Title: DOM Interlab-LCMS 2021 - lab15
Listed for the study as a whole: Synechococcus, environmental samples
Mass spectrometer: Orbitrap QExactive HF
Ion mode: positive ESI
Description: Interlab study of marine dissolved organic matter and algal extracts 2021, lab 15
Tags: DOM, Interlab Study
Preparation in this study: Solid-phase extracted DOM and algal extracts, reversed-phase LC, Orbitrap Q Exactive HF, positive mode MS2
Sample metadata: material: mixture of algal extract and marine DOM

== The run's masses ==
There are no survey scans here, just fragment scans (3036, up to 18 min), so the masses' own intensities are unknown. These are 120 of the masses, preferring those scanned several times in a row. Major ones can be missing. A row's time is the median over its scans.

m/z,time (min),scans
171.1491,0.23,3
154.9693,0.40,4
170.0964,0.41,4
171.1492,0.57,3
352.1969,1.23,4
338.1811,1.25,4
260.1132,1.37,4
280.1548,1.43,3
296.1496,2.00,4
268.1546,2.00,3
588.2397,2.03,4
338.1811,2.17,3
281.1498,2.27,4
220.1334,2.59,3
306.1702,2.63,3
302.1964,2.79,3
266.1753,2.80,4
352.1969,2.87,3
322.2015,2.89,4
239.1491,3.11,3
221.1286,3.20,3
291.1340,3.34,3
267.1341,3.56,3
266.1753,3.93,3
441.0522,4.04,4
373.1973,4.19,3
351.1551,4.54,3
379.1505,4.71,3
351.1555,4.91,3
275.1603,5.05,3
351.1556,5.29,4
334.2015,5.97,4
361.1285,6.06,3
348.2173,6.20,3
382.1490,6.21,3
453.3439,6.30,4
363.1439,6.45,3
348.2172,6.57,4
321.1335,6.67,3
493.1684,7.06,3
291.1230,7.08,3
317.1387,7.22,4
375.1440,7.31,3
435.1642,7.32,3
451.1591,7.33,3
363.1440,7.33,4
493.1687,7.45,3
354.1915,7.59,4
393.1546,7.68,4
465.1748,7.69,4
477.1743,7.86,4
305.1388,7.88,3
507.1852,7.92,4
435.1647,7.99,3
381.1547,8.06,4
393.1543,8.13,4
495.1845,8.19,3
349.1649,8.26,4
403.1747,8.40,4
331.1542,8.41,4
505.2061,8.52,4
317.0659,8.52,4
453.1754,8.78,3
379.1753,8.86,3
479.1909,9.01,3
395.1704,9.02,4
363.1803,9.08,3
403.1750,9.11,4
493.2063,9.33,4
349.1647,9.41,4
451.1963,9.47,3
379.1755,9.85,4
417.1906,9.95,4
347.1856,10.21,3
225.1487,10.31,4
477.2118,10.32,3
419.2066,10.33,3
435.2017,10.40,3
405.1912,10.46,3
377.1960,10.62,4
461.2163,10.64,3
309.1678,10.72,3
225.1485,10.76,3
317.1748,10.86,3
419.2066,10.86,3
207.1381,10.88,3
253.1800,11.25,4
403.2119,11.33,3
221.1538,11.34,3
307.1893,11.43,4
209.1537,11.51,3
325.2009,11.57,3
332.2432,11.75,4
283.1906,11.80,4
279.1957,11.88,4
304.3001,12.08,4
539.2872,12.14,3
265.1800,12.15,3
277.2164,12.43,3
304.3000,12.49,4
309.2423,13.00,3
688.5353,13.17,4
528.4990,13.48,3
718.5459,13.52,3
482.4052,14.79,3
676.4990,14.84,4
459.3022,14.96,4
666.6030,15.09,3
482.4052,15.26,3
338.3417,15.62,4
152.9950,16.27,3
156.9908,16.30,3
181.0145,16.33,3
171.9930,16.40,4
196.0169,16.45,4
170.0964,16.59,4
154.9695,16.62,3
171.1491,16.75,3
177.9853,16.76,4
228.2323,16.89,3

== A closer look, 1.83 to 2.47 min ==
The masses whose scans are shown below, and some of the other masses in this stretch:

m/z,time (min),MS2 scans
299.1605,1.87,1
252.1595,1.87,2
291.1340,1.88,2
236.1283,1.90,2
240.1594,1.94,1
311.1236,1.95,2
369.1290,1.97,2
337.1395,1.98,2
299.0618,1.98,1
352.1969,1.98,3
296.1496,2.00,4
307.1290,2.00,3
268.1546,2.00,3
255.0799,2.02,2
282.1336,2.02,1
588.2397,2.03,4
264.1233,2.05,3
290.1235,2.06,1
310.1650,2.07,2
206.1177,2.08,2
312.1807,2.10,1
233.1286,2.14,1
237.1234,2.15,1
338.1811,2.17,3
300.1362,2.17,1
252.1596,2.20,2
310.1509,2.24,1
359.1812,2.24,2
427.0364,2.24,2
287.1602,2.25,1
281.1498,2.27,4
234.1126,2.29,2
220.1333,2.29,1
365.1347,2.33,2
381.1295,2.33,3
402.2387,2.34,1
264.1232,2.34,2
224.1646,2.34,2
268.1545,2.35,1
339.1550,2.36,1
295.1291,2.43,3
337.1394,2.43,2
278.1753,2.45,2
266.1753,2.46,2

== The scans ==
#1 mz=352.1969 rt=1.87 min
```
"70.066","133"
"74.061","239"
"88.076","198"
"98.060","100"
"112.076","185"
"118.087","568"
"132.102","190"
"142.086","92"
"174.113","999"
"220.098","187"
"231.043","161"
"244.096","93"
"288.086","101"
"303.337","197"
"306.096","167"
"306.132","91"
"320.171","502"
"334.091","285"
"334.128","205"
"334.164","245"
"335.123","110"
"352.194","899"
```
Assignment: Losses from the precursor: CH4O to 320.171. Likely formula C15H29NO8 ([M+H]+, ion C15H30NO8+). Confidence 0.75.

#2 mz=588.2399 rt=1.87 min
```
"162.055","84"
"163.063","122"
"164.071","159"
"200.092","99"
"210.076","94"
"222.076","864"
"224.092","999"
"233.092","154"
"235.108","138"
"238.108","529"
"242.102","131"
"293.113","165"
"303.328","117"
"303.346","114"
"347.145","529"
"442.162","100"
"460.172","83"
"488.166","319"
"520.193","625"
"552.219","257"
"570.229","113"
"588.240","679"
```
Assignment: Losses from the precursor: H2O to 570.229, 2 H2O to 552.219.

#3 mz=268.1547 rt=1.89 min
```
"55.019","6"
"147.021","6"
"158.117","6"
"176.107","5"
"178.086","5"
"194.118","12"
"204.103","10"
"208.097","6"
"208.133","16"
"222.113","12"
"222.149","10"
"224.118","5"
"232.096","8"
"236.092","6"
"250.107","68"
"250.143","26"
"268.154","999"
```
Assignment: Losses from the precursor: CH2O2 to 222.149, C2H6O to 222.113, C2H4O2 to 208.133. Ion formula C14H22NO4+; adduct and structure open. Confidence 0.94.

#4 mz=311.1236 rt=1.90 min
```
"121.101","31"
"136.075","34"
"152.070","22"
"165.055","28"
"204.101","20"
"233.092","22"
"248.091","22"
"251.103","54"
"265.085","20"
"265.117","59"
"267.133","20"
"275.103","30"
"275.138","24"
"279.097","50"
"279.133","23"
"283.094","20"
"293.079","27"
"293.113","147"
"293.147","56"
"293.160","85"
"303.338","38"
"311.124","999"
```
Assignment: Losses from the precursor: H2O to 293.113, CH4O to 279.097, CH2O2 to 265.117, C2H4O2 to 251.103. Ion formula C14H19N2O6+; adduct and structure open. A better scan would help confirm this.

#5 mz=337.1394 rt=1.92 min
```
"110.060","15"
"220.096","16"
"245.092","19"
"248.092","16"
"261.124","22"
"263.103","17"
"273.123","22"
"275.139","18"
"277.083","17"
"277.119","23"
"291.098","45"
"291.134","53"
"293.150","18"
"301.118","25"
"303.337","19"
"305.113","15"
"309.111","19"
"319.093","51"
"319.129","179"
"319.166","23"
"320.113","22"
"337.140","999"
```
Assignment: Tentative composition C16H21N2O6+. Confidence 0.85.

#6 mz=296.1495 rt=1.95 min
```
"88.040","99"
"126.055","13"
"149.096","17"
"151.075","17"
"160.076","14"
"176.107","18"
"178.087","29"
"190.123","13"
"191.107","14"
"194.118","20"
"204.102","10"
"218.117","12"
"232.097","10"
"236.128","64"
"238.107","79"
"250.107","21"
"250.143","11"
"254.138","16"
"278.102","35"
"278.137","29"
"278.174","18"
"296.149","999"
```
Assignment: Ion formula C15H22NO5+; adduct and structure open. Confidence 0.99.

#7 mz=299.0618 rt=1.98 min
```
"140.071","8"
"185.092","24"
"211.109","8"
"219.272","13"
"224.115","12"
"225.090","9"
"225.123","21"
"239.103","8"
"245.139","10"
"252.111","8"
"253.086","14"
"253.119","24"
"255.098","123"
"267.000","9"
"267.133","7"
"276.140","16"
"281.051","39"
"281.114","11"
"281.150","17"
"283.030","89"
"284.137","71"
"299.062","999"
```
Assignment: Losses from the precursor: H2O to 281.051. Small ions: 140.071 C7H10NO2+.

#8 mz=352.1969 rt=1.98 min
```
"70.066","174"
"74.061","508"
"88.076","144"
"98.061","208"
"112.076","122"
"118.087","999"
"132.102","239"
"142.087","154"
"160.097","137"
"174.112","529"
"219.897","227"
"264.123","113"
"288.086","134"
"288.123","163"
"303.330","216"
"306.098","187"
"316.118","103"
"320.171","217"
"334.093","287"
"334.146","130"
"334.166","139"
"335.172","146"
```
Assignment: Losses from the precursor: NH3 to 335.172, CH4O to 320.171. Likely formula C15H29NO8 ([M+H]+, ion C15H30NO8+). A better scan would help confirm this. Confidence 0.70.

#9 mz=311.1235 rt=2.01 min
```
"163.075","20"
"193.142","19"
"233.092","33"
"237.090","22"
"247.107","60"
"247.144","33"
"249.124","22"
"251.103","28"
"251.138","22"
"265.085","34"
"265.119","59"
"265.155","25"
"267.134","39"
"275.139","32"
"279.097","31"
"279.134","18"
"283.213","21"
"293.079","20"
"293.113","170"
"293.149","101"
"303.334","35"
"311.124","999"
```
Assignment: Losses from the precursor: H2O to 293.113, CO2 to 267.134, CH2O2 to 265.119, CH2O2 + H2O to 247.107. Ion formula C14H19N2O6+; adduct and structure open.

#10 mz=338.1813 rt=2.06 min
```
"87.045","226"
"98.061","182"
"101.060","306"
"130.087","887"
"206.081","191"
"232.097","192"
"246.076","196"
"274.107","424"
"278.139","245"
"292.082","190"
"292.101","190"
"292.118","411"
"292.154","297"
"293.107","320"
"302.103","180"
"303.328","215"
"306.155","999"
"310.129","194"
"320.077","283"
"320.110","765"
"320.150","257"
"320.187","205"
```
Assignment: Losses from the precursor: CH4O to 306.155. Tentative composition C14H28NO8+. The call may need more than this one scan.

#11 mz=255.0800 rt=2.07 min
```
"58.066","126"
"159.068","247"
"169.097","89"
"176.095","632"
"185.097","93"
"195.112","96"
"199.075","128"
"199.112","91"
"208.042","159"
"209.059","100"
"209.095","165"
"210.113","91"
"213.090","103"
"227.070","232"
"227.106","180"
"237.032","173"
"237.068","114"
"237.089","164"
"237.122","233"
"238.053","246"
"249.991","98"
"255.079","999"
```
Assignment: Losses from the precursor: NH3 to 238.053. Ion formula C11H15N2O3S+; adduct and structure open.

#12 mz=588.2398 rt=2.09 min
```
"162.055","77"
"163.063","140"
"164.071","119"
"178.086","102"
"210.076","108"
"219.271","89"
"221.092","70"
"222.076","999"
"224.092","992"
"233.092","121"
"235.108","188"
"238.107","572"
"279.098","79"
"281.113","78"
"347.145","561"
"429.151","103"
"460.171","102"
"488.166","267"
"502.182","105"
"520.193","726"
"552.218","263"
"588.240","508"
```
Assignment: Ranked ion formulas (unconfirmed): C25H38N3O13+, score 0.12.

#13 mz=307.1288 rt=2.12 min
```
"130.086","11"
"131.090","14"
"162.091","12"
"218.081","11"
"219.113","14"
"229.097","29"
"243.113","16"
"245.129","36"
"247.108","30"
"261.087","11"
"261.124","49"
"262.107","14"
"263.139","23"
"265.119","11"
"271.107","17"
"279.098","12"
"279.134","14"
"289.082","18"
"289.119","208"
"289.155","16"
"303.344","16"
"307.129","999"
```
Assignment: Ion formula C15H19N2O5+; adduct and structure open. Confidence 1.00.

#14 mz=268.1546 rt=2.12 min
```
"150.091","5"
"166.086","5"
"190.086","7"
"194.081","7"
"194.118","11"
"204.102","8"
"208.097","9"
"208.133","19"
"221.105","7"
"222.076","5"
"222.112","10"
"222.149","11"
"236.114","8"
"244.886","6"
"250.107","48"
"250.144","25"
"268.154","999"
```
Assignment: Losses from the precursor: H2O to 250.144, CH2O2 to 222.149, C2H6O to 222.112, C2H4O2 to 208.133. Ion formula C14H22NO4+; adduct and structure open. Confidence 0.99. Likely class: Carboxylic acids and derivatives.

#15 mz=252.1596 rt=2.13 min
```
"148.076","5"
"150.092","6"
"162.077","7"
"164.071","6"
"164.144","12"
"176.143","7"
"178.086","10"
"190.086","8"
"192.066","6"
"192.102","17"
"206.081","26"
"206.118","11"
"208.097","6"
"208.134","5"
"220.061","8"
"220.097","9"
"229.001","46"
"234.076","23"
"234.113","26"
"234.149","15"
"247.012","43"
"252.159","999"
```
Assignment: Losses from the precursor: H2O to 234.149, C2H6O to 206.118. Tentative composition C14H22NO3+.

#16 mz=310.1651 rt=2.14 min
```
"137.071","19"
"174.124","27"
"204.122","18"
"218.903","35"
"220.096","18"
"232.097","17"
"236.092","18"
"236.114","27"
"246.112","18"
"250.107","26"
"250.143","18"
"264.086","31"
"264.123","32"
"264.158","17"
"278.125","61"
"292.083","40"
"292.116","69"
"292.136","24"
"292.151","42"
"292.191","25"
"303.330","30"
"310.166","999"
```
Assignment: Losses from the precursor: C2H6O to 264.123, C2H4O2 to 250.143. Ion formula C16H24NO5+; adduct and structure open. Another ion of the same compound would help confirm this.

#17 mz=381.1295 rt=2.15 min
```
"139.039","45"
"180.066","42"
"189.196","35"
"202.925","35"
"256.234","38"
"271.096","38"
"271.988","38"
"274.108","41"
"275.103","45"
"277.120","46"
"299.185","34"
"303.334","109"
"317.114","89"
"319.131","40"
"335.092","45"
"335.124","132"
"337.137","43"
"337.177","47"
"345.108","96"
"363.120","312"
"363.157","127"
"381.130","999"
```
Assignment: Losses from the precursor: H2O to 363.120, 2 H2O to 345.108, CH2O2 to 335.124, CH2O2 + H2O to 317.114. Tentative composition C17H21N2O8+. Confidence 0.80.

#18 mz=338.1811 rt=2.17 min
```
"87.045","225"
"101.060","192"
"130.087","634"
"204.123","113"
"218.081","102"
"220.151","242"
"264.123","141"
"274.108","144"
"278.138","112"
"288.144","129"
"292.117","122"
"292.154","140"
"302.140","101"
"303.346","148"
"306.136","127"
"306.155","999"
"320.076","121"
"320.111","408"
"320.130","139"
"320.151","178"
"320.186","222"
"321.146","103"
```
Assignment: Losses from the precursor: CH4O to 306.155. Tentative composition C14H28NO8+.

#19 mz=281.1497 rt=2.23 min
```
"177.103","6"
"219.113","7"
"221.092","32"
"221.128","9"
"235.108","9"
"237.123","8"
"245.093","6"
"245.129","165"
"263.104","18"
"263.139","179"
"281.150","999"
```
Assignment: Ion formula C14H21N2O4+; adduct and structure open. Confidence 0.99.
Possible structures for C14H20N2O4 [M+H]+ (probability): NCCCC(NC(Cc1ccccc1)C(=O)O)C(=O)O: 16%; 2,5-bis(propylamino)terephthalic acid, CCCNc1cc(C(=O)O)c(NCCC)cc1C(=O)O: 9%; none of these: 75%

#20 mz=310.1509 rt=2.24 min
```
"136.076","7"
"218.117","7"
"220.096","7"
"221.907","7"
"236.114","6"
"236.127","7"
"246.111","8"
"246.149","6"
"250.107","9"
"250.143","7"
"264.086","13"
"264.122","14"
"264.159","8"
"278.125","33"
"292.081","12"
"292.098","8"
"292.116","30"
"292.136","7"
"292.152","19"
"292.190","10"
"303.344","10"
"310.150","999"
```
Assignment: Losses from the precursor: CH4O to 278.125. Small ions: 136.076 C8H10NO+.

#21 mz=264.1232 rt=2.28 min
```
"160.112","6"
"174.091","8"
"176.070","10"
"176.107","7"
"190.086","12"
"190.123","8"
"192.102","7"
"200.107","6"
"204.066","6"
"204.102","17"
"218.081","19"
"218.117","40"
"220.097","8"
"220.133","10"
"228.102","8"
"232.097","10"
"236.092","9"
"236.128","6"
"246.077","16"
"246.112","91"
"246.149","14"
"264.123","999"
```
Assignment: Ion formula C14H18NO4+; adduct and structure open. Confidence 1.00.

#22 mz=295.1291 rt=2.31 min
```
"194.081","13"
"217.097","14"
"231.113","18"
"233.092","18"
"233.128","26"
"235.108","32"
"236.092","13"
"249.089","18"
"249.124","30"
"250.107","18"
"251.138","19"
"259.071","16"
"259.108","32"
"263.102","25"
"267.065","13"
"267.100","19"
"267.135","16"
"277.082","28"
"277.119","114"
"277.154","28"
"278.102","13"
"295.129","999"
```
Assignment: Ion formula C14H19N2O5+; adduct and structure open. Confidence 0.95.

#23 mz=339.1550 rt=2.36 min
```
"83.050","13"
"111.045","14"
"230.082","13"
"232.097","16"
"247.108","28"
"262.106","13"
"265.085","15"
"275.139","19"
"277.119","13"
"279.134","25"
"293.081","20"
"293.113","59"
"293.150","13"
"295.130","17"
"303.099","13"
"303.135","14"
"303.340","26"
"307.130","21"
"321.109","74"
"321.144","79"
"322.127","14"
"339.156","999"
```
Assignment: Ion formula C16H23N2O6+; adduct and structure open. Confidence 0.93.

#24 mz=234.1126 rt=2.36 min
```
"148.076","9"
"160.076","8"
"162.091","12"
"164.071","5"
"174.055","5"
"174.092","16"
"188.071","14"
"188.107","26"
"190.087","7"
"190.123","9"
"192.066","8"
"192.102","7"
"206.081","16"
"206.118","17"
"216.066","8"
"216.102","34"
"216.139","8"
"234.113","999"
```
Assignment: Ion formula C13H16NO3+; adduct and structure open. Confidence 1.00.

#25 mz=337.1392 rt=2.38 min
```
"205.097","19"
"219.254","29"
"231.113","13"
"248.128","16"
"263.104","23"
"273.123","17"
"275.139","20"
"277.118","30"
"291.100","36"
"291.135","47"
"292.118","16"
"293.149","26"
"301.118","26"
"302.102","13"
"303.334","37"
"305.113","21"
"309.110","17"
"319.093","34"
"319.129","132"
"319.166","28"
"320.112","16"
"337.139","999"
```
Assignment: Tentative composition C16H21N2O6+. Confidence 0.85.

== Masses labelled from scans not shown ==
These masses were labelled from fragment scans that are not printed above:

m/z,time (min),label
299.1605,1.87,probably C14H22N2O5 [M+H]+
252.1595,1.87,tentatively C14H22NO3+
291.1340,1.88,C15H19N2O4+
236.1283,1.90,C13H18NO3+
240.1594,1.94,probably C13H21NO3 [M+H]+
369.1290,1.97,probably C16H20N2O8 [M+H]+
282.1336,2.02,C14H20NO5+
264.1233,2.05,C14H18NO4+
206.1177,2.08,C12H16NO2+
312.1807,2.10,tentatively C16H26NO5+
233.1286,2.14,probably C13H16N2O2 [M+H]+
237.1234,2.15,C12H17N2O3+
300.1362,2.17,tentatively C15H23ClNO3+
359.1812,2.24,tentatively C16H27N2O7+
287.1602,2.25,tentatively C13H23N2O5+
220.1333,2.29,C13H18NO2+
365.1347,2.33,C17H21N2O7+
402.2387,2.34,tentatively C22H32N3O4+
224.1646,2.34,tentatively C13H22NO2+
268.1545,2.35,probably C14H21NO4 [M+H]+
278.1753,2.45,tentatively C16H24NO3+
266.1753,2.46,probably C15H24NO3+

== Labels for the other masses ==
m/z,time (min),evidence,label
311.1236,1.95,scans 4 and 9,probably C14H19N2O6+
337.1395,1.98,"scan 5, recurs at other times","tentatively C16H21N2O6+ (perhaps background, or a peak's tail)"
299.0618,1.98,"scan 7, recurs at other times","unlabelled (perhaps background, or a peak's tail)"
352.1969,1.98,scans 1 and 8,probably C15H29NO8 [M+H]+
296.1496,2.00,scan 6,C15H22NO5+
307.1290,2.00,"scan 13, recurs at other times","C15H19N2O5+ (perhaps background, or a peak's tail)"
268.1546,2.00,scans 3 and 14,C14H22NO4+
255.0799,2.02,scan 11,probably C11H15N2O3S+
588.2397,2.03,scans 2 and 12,unlabelled
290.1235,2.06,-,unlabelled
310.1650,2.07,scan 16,probably C16H24NO5+
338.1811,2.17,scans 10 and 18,tentatively C14H28NO8+
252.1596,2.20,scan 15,tentatively C14H22NO3+
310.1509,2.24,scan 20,unlabelled
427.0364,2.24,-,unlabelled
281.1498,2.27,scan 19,C14H21N2O4+
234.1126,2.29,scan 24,C13H16NO3+
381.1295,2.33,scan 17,tentatively C17H21N2O8+
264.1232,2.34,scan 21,C14H18NO4+
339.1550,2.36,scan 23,C16H23N2O6+
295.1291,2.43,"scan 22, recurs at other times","C14H19N2O5+ (perhaps background, or a peak's tail)"
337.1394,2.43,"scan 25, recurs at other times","tentatively C16H21N2O6+ (perhaps background, or a peak's tail)"